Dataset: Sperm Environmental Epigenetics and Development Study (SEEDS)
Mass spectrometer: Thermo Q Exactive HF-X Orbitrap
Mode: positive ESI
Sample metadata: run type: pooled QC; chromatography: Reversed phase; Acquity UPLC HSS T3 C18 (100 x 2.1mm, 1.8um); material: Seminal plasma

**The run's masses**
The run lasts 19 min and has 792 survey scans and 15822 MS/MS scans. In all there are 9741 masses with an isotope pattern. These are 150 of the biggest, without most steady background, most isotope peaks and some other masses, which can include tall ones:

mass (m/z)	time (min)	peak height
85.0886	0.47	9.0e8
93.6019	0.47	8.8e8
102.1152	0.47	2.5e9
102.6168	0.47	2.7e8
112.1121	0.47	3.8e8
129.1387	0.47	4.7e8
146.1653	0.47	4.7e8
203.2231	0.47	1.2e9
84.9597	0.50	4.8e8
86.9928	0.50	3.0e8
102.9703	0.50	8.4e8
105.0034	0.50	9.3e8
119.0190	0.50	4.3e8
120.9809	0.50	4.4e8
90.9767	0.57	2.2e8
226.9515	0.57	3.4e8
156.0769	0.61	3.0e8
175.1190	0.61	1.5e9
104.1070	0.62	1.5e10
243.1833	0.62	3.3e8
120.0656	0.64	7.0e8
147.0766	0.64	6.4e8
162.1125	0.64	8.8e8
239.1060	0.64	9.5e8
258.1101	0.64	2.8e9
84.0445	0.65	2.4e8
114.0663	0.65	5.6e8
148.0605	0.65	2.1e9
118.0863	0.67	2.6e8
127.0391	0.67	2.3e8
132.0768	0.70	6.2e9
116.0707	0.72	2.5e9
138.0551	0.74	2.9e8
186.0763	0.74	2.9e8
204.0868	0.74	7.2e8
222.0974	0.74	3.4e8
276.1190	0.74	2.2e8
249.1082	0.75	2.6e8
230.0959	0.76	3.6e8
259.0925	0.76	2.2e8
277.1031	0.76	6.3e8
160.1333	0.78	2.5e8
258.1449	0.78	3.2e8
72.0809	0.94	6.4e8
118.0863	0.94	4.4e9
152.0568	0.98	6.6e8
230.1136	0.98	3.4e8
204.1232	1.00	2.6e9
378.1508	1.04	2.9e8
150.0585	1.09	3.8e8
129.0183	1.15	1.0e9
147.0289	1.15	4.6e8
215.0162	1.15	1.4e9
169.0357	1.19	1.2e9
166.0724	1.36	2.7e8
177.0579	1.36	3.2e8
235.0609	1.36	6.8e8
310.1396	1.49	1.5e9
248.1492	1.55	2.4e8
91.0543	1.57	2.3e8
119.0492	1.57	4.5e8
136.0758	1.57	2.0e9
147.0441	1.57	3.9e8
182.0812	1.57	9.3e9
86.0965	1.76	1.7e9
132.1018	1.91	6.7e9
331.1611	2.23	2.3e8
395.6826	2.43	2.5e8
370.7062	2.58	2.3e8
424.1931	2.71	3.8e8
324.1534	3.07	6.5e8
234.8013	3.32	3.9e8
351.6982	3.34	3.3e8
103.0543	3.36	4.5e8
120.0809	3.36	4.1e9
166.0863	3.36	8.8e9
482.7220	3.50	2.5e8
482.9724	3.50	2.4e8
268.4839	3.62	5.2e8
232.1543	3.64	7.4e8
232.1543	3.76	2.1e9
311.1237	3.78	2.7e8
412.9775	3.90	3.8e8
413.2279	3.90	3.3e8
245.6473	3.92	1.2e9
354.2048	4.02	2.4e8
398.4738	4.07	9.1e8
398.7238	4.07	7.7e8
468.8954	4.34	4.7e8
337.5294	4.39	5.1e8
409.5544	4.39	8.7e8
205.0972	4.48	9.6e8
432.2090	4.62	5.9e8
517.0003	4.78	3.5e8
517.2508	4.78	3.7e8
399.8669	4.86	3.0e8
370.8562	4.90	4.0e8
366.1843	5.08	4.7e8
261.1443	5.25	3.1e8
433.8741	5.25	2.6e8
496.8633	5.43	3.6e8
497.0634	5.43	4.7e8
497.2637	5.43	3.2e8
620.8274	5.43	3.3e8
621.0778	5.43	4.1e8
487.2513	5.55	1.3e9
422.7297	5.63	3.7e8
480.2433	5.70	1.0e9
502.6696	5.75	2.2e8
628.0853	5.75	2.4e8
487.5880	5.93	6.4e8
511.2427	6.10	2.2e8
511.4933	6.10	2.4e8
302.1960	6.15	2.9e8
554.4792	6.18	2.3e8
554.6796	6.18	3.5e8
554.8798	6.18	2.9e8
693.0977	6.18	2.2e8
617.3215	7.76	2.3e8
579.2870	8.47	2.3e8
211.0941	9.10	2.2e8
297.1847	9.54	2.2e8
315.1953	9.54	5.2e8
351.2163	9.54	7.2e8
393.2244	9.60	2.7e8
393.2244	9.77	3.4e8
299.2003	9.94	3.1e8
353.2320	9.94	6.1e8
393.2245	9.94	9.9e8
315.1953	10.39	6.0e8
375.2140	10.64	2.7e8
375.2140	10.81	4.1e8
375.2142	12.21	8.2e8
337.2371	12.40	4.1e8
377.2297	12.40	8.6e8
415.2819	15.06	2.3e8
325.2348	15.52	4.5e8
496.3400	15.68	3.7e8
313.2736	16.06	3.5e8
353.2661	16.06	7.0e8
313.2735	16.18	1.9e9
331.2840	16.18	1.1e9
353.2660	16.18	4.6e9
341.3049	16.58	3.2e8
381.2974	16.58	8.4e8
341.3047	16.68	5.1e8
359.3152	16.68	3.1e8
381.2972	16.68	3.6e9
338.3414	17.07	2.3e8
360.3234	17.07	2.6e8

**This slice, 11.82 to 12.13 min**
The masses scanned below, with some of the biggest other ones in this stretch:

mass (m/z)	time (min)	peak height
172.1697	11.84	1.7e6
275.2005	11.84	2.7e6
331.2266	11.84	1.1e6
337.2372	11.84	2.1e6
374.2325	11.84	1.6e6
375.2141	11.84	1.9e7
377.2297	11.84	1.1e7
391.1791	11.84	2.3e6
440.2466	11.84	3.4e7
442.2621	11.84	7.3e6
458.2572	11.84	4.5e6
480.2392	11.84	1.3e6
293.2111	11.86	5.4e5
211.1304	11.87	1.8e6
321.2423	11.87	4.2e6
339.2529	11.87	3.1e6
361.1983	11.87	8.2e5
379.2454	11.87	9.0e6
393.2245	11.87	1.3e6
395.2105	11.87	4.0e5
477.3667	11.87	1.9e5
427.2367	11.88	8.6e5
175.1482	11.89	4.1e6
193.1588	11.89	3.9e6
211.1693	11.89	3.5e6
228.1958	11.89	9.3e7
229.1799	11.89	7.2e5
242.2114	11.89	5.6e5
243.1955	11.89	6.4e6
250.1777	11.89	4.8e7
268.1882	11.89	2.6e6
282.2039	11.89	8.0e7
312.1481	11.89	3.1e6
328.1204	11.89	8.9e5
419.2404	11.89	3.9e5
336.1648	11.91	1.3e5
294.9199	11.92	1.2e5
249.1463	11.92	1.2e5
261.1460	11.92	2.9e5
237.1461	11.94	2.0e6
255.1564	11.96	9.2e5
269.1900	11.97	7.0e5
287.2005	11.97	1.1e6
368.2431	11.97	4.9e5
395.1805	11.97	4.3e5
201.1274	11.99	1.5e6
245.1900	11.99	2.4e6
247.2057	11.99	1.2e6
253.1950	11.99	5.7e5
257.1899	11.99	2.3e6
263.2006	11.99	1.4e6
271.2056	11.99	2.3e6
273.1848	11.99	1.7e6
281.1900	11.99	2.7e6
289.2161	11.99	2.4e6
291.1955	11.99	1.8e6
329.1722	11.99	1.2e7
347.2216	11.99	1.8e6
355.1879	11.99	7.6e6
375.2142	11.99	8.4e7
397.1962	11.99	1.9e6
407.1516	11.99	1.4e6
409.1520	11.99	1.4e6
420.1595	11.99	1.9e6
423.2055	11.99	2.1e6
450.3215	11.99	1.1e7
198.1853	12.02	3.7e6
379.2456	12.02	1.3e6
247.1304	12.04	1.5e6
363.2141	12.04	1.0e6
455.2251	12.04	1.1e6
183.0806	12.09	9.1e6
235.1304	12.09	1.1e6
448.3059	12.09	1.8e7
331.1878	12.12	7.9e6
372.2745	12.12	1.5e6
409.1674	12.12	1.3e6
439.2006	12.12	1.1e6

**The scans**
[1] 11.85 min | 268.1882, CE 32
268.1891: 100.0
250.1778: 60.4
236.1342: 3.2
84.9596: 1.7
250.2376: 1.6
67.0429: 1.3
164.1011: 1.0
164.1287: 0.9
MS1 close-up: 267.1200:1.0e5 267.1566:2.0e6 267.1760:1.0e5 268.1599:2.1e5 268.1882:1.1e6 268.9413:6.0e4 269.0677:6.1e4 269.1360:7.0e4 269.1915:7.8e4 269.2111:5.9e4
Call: Mass differences fit H2O to 250.1778. Ranked ion formulas (unconfirmed): C13H27NNaO3+, score 0.13. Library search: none.

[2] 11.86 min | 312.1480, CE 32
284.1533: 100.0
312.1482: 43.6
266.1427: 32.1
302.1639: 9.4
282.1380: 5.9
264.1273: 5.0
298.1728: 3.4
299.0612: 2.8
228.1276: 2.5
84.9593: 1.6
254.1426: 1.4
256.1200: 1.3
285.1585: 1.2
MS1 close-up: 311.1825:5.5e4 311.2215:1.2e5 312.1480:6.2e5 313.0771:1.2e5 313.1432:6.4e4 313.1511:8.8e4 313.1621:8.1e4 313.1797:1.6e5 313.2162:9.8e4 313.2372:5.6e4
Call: Probably not a sample metabolite as such: calcium adduct ion, CaC14H26NO4+. Confidence 0.62.

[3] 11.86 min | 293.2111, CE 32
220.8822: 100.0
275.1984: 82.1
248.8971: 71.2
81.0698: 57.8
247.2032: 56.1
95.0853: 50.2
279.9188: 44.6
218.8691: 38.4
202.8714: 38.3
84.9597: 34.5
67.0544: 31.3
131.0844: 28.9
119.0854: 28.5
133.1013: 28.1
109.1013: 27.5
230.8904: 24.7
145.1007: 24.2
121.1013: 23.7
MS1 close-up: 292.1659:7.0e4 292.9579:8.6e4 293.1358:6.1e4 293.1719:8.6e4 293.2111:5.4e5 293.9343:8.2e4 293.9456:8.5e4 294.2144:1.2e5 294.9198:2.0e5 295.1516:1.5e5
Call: Ion formula C18H29O3+; adduct and structure open.

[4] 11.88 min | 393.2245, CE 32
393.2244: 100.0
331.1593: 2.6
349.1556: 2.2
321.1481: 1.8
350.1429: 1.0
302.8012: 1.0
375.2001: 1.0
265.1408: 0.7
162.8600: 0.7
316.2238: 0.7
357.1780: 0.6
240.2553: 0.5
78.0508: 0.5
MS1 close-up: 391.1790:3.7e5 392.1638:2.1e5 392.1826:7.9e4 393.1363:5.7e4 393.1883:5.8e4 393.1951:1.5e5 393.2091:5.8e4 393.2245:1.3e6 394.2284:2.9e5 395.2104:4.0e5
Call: Ion formula C20H34NaO6+; adduct and structure open. This scan alone may not settle the call.

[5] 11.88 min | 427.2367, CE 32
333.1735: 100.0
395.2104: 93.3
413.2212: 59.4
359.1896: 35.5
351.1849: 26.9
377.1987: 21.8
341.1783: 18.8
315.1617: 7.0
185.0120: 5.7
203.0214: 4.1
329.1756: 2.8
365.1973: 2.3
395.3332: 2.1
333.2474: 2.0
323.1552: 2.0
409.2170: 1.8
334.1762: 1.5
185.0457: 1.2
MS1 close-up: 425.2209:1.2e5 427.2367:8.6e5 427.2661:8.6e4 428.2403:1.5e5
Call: Mass differences fit CH4O to 395.2104. Ranked ion formulas (unconfirmed): C19H39O8S+, score 0.09. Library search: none.

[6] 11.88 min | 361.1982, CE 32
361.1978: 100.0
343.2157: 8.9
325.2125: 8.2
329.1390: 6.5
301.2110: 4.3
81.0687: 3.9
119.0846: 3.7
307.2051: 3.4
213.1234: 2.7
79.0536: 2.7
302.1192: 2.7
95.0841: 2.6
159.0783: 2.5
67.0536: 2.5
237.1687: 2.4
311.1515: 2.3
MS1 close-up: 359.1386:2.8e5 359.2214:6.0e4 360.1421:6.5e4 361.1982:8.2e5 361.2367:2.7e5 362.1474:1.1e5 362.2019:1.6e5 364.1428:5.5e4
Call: Ion formula probably C19H30NaO5+. This scan alone may not settle the call.

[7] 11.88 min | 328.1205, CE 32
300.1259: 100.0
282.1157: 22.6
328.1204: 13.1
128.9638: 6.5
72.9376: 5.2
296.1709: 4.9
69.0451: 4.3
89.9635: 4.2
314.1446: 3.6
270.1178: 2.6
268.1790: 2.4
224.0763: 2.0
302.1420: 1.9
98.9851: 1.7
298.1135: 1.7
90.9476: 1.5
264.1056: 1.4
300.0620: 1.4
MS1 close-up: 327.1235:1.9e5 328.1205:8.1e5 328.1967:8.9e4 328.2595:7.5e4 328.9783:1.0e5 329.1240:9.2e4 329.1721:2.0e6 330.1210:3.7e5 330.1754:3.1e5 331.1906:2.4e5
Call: Mass differences fit CO to 300.1259, CH2O2 to 282.1157. Ranked ion formulas (unconfirmed): C15H22NO5S+, score 0.08. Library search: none.

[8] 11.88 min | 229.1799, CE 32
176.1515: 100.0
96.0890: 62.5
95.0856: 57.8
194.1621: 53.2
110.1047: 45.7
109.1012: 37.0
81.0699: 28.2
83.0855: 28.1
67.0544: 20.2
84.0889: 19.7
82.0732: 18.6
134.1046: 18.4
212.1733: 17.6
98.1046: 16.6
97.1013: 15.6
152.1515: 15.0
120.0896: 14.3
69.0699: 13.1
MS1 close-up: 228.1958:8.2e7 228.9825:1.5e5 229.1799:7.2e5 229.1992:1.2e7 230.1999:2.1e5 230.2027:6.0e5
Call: Ion C13H25O3+, likely [M+H]+ of C13H24O3; structure open. Much of the strong signal is not assigned to this ion. The spectrum may be mixed.

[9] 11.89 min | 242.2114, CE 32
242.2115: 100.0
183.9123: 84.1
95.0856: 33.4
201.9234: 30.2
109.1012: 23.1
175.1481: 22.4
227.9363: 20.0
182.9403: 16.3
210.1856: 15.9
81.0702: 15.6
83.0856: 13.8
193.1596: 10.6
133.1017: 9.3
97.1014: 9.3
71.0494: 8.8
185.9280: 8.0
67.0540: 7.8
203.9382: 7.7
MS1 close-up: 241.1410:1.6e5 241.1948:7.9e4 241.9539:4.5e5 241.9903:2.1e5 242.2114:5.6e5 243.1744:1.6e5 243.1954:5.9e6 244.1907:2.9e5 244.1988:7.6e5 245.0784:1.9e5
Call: Ion formula C14H28NO2+; adduct and structure open. Confidence 0.99. The spectrum may be mixed.
Peaks: 242.2115: C14H28NO2+ (precursor); 210.1856: C13H24NO+ loss of CH4O; 193.1596: C13H21O+; 175.1481: C13H19+; 133.1017: C10H13+; 109.1012: C8H13+ loss of C6H15NO2; 97.1014: C7H13+ loss of C7H15NO2; 95.0856: C7H11+ loss of C7H17NO2; 83.0856: C6H11+ loss of C8H17NO2; 81.0702: C6H9+ loss of C8H19NO2; 71.0494: C4H7O+ loss of C10H21NO; 67.0540: C5H7+ loss of C9H21NO2

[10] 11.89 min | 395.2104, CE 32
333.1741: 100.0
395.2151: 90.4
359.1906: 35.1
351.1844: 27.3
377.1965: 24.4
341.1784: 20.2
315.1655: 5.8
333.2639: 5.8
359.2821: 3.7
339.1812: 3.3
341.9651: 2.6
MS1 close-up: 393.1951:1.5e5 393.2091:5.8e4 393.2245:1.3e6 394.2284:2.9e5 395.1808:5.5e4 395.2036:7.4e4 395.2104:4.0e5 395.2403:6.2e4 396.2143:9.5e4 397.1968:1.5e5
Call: Mass differences fit 2 H2O to 359.1906, 3 H2O to 341.1784. Ranked ion formulas (unconfirmed): C18H37O5P2+, score 0.18. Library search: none.

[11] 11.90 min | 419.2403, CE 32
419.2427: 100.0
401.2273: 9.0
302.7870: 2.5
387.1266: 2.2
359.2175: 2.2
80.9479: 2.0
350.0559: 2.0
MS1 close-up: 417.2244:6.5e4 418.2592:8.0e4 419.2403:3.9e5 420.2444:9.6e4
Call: Ion formula probably C22H36NaO6+. This scan alone may not settle the call.

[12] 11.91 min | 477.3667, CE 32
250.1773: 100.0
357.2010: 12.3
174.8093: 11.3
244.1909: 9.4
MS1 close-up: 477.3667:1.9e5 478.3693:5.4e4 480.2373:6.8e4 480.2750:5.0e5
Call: Ion C26H50N2NaO4+, likely [2M+Na]+ of C13H25NO2; structure open. Another ion of the same compound would help confirm this. Confidence 0.87.
Peaks: 250.1773: C13H25NNaO2+; 244.1909: C13H26NO3+

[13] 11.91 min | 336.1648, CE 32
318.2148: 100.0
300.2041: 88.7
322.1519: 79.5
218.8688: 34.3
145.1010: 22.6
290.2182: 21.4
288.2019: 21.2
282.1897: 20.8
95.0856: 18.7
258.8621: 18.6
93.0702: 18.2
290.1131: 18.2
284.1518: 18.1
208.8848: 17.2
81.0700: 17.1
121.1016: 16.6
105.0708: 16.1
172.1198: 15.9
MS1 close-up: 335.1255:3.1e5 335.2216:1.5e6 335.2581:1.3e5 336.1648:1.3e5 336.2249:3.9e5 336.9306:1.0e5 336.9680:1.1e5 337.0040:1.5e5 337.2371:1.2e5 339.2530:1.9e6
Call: Fragments with one fitting formula: 121.1016 C9H13+, 95.0856 C7H11+, 93.0702 C7H9+, 81.0700 C6H9+. Formula: undetermined. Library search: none. The spectrum may be mixed.

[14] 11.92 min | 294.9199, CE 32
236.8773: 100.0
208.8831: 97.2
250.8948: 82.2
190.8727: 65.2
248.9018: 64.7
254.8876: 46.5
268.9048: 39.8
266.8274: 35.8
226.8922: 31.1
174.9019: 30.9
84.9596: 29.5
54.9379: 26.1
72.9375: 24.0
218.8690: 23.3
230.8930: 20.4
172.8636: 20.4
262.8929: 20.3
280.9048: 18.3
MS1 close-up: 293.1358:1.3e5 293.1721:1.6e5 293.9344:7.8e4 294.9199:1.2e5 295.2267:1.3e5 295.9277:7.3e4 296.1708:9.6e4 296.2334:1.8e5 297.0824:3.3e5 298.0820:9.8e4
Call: Reads as inorganic or metal-containing ion. Confidence 0.80. The spectrum may be mixed.

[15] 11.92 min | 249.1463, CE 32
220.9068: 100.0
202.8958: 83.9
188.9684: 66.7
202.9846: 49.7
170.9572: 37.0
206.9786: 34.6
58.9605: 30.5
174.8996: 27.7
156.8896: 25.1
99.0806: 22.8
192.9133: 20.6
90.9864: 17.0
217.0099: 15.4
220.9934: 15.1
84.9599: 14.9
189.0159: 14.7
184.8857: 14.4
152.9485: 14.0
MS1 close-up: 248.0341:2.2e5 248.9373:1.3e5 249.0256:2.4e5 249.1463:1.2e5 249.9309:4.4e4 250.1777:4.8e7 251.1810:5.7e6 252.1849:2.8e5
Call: Reads as inorganic or metal-containing ion. Confidence 0.80. The spectrum may be mixed.

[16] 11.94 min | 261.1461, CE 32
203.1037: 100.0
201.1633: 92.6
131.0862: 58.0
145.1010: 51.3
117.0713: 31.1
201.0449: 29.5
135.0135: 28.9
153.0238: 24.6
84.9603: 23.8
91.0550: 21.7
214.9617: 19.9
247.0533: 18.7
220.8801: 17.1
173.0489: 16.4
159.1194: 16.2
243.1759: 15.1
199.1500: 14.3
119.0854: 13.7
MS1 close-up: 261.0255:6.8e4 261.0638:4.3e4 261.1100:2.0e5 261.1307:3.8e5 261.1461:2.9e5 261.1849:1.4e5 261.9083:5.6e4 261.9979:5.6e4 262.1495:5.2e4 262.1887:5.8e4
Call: Fragments with one fitting formula: 119.0854 C9H11+. Formula: undetermined. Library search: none. The spectrum may be mixed.

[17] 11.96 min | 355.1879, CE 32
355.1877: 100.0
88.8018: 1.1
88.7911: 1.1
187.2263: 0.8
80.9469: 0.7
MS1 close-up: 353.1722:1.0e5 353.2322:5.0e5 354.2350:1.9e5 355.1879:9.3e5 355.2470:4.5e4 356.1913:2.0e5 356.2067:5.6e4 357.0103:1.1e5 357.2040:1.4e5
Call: Ion formula probably C20H28NaO4+. This scan alone may not settle the call.

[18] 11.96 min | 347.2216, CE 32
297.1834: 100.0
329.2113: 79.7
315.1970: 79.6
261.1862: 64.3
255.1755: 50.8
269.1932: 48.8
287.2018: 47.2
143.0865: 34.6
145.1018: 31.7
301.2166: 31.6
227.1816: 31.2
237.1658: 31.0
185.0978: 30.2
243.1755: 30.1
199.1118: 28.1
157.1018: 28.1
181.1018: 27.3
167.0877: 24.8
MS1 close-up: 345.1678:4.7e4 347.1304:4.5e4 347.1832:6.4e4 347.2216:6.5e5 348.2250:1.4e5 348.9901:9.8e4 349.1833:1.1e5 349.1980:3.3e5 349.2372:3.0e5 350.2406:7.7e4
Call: Mass differences fit H2O to 329.2113, CH2O2 to 301.2166, C2H4O2 to 287.2018. Fragments with one fitting formula: 157.1018 C12H13+, 145.1018 C11H13+. Formula: undetermined. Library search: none.

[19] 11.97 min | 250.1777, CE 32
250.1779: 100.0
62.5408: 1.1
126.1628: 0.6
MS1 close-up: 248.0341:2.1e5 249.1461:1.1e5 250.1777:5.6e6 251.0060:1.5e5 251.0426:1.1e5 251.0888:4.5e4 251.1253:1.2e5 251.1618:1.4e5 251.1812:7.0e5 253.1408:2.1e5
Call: Comes out with scan 12, and together they fit one molecule, C13H25NO2, as [2M+Na]+ there and [M+Na]+ here. That would make the ion C13H25NNaO2+.

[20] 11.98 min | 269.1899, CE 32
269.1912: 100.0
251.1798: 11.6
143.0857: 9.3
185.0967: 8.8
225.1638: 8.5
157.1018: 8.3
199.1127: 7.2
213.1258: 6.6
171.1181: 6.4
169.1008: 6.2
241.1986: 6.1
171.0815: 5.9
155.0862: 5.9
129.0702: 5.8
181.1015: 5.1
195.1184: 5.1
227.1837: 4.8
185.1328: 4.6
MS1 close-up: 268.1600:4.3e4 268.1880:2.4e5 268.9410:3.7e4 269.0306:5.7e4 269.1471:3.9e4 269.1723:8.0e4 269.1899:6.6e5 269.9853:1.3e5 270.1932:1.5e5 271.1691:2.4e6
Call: Ion formula C19H25O+; adduct and structure open. Confidence 0.99.
Peaks: 269.1912: C19H25O+ (precursor); 251.1798: C19H23+ loss of H2O; 225.1638: C17H21+ loss of C2H4O; 199.1127: C14H15O+ loss of C5H10; 185.1328: C14H17+ loss of C5H8O; 185.0967: C13H13O+ loss of C6H12; 181.1015: C14H13+ loss of C5H12O; 171.0815: C12H11O+ loss of C7H14; 169.1008: C13H13+ loss of C6H12O; 157.1018: C12H13+ loss of C7H12O; 155.0862: C12H11+ loss of C7H14O; 143.0857: C11H11+ loss of C8H14O; 129.0702: C10H9+ loss of C9H16O

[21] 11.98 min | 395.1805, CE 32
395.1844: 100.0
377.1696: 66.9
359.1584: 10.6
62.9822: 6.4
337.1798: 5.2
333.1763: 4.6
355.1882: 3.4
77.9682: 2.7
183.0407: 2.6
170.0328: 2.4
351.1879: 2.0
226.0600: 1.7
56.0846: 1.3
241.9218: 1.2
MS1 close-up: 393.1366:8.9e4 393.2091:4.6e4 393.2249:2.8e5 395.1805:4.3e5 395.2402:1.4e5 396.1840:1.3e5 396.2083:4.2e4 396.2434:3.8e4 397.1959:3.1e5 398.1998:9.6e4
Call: Mass differences fit H2O to 377.1696. Ranked ion formulas (unconfirmed): C17H28N2NaO7+, score 0.21. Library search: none.

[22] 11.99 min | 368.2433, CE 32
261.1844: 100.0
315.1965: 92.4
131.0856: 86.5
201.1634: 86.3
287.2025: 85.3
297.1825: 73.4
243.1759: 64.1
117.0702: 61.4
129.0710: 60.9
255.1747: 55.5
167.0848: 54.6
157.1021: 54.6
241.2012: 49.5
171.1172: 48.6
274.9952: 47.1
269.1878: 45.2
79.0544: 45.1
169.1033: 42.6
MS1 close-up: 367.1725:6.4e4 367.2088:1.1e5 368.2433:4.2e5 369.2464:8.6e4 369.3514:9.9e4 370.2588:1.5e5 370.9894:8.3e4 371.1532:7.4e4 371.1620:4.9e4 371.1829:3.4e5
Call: Ion formula C20H34NO5+; adduct and structure open. Confidence 0.94.
Peaks: 315.1965: C20H27O3+ loss of 2 H2O + NH3; 261.1844: C17H25O2+ loss of C3H9NO3; 255.1747: C18H23O+; 201.1634: C15H21+ loss of C5H13NO5; 171.1172: C13H15+; 167.0848: C13H11+; 157.1021: C12H13+; 131.0856: C10H11+; 129.0710: C10H9+; 117.0702: C9H9+; 79.0544: C6H7+

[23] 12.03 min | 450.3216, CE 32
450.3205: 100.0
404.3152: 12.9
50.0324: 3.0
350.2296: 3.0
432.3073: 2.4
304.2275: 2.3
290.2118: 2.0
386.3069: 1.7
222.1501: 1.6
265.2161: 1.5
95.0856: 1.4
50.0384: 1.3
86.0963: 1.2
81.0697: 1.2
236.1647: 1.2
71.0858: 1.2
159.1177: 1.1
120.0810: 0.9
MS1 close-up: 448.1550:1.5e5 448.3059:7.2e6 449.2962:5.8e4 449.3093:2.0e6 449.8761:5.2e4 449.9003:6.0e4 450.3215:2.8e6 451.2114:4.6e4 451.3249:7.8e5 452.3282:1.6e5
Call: Ion formula C26H44NO5+; adduct and structure open. Confidence 0.98.
Peaks: 450.3205: C26H44NO5+ (precursor); 404.3152: C25H42NO3+ loss of CH2O2; 386.3069: C25H40NO2+ loss of CH2O2 + H2O; 304.2275: C19H30NO2+ loss of C7H14O3; 290.2118: C18H28NO2+ loss of C8H16O3; 265.2161: C17H29O2+ loss of C9H15NO3; 236.1647: C14H22NO2+; 159.1177: C12H15+; 120.0810: C8H10N+; 95.0856: C7H11+; 86.0963: C5H12N+; 81.0697: C6H9+; 71.0858: C5H11+

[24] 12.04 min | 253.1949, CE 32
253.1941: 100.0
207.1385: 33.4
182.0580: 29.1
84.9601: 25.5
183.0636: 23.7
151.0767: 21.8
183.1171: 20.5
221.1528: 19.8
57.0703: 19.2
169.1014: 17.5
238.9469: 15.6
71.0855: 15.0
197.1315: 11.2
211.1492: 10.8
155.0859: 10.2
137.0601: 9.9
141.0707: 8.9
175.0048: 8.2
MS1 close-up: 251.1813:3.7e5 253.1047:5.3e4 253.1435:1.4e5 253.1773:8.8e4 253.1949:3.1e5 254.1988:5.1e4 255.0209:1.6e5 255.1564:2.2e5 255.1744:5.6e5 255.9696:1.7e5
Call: Ion formula C19H25+; adduct and structure open. This scan alone may not settle the call.

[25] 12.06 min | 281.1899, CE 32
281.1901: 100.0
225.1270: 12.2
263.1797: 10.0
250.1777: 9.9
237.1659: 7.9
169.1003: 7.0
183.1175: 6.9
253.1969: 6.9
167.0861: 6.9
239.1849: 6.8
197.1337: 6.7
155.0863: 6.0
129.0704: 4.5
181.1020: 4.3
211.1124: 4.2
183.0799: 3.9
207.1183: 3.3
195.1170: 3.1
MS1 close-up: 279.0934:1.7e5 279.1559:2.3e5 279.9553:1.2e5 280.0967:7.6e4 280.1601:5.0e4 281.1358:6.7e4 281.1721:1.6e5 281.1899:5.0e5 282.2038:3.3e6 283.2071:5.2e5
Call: A weak lead: FA 20:7, C20H26O2, [M+H-H2O]+. Confidence 0.51.
Peaks: 281.1901: C20H25O+ (precursor); 263.1797: C20H23+ loss of H2O; 225.1270: C16H17O+ loss of C4H8; 211.1124: C15H15O+ loss of C5H10; 195.1170: C15H15+ loss of C5H10O; 183.1175: C14H15+ loss of C6H10O; 183.0799: C13H11O+ loss of C7H14; 181.1020: C14H13+ loss of C6H12O; 167.0861: C13H11+ loss of C7H14O; 155.0863: C12H11+ loss of C8H14O; 129.0704: C10H9+ loss of C10H16O

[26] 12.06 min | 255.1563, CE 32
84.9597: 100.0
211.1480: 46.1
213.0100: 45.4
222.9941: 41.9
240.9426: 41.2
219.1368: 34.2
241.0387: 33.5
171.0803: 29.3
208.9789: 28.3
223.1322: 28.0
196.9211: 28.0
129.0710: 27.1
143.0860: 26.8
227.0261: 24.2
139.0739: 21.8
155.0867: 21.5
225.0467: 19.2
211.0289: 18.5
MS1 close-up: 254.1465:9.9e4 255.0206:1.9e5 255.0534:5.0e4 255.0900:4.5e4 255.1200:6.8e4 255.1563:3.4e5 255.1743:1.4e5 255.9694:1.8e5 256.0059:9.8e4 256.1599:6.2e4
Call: Formula: undetermined. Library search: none. The spectrum may be mixed.

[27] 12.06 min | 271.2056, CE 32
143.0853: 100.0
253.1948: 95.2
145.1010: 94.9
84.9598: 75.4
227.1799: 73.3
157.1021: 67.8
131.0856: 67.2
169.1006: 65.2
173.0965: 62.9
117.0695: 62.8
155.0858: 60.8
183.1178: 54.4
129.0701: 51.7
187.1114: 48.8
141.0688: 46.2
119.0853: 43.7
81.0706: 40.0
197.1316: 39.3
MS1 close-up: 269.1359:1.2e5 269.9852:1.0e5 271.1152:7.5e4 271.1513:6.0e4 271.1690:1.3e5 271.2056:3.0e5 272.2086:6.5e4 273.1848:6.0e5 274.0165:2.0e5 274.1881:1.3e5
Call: Mass differences fit H2O to 253.1948. Ranked ion formulas (unconfirmed): C19H27O+, score 0.92. Assuming C19H27O+: fragment formulas: 253.1948 C19H25+, 227.1799 C17H23+, 187.1114 C13H15O+, 183.1178 C14H15+, 173.0965 C12H13O+, 169.1006 C13H13+, 157.1021 C12H13+, 155.0858 C12H11+, 145.1010 C11H13+, 143.0853 C11H11+, 131.0856 C10H11+, 129.0701 C10H9+, 119.0853 C9H11+, 117.0695 C9H9+, 81.0706 C6H9+. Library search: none.

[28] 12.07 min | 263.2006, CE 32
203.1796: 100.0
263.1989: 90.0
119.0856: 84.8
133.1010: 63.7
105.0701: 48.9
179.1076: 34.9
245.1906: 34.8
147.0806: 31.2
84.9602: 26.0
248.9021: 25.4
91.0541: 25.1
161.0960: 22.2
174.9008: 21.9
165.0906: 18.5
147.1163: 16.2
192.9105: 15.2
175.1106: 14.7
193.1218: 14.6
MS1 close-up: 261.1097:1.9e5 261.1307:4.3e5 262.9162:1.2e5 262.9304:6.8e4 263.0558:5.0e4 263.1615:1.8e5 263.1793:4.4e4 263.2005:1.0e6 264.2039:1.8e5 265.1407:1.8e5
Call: Mass differences fit H2O to 245.1906, C2H4O2 to 203.1796. Ranked ion formulas (unconfirmed): C17H27O2+, score 0.95. Assuming C17H27O2+: fragments: 245.1906 C17H25O+, 203.1796 C15H23+, 193.1218 C12H17O2+, 179.1076 C11H15O2+, 165.0906 C10H13O2+, 161.0960 C11H13O+, 147.1163 C11H15+, 147.0806 C10H11O+, 133.1010 C10H13+, 119.0856 C9H11+, 105.0701 C8H9+, 91.0541 C7H7+. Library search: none.

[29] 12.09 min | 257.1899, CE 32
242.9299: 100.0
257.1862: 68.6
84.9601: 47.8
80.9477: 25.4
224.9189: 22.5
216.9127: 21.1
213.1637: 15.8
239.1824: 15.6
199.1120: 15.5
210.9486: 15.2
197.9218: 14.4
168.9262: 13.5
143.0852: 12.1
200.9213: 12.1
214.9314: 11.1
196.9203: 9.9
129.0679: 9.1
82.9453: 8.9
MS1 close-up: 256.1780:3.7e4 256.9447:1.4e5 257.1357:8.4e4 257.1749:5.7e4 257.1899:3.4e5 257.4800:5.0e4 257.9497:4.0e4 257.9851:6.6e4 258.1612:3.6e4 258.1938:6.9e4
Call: Fragments with one fitting formula: 143.0852 C11H11+. Formula: undetermined. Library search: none.

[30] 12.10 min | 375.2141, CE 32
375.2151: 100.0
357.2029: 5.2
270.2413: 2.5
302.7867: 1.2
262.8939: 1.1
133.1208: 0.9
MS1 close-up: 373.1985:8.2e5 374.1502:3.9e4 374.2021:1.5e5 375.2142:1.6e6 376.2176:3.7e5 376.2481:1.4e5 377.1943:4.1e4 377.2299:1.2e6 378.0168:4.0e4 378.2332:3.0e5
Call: Ion formula C20H32NaO5+; adduct and structure open.

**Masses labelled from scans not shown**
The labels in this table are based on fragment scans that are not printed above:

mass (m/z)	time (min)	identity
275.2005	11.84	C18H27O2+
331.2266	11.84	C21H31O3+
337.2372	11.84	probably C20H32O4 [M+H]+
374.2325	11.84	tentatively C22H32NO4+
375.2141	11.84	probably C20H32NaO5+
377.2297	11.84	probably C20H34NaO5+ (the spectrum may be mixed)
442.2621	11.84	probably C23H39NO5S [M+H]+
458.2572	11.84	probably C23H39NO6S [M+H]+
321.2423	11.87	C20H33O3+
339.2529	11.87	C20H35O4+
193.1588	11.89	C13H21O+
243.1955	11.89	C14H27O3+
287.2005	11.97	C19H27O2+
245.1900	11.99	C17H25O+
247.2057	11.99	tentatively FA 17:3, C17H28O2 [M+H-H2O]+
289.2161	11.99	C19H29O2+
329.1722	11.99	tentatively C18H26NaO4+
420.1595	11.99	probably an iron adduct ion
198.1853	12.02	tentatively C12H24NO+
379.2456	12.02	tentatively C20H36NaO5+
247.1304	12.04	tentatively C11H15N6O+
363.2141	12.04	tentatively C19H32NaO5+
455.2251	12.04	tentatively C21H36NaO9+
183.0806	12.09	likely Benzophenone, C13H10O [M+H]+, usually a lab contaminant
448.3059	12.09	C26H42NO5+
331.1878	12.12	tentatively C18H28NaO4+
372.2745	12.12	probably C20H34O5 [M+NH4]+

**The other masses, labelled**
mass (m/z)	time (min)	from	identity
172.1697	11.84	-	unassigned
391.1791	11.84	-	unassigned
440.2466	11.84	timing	probably [M+H-H2O]+ of the molecule that gives 458.2572 (C23H39NO6S)
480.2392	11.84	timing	probably [M+Na]+ of the molecule that gives 458.2572 (C23H39NO6S)
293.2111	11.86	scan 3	probably C18H29O3+
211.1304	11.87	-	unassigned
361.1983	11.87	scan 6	tentatively C19H30NaO5+
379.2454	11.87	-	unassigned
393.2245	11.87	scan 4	probably C20H34NaO6+
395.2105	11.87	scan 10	unassigned
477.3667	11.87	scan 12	probably C13H25NO2 [2M+Na]+
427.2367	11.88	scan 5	unassigned
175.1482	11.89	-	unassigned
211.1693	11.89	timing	probably [M+H-H2O]+ of the molecule that gives 229.1799 (C13H24O3)
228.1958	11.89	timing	probably [M+H]+ of the molecule that gives 477.3667 (C13H25NO2)
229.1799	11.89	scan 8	probably C13H24O3 [M+H]+ (the spectrum may be mixed)
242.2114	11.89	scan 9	C14H28NO2+ (the spectrum may be mixed)
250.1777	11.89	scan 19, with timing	probably [M+Na]+ of the molecule that gives 477.3667 (C13H25NO2)
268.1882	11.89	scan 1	unassigned
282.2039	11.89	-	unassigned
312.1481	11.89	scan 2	probably a calcium adduct ion
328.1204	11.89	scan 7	unassigned
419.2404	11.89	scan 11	tentatively C22H36NaO6+
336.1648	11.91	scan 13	unassigned
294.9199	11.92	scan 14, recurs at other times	probably an inorganic or metal-containing ion (perhaps background, or a peak's tail)
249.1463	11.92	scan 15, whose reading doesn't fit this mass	unassigned
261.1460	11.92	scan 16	unassigned
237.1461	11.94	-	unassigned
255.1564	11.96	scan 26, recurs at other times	unassigned (perhaps background, or a peak's tail)
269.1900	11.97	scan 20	C19H25O+
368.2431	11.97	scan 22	C20H34NO5+
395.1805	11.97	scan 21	unassigned
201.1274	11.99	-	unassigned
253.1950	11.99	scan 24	probably C19H25+
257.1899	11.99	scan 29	unassigned
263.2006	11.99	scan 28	unassigned
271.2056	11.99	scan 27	unassigned
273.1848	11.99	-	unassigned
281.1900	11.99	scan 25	tentatively FA 20:7, C20H26O2 [M+H-H2O]+
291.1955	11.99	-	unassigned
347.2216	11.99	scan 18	unassigned
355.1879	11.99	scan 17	tentatively C20H28NaO4+
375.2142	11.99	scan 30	probably C20H32NaO5+
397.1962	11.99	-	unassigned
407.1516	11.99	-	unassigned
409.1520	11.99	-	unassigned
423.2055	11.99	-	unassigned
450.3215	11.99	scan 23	C26H44NO5+
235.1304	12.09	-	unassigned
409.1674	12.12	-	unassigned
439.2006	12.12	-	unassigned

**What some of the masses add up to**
- At 11.84 min, 3 masses probably come from one molecule, C23H39NO6S: 458.2572 [M+H]+, 480.2392 [M+Na]+ and 440.2466 [M+H-H2O]+.
- At 11.87 min, 3 masses probably come from one molecule, C13H25NO2: 477.3667 [2M+Na]+, 228.1958 [M+H]+ and 250.1777 [M+Na]+.
- At 11.89 min, 2 masses probably come from one molecule, C13H24O3: 229.1799 [M+H]+ and 211.1693 [M+H-H2O]+.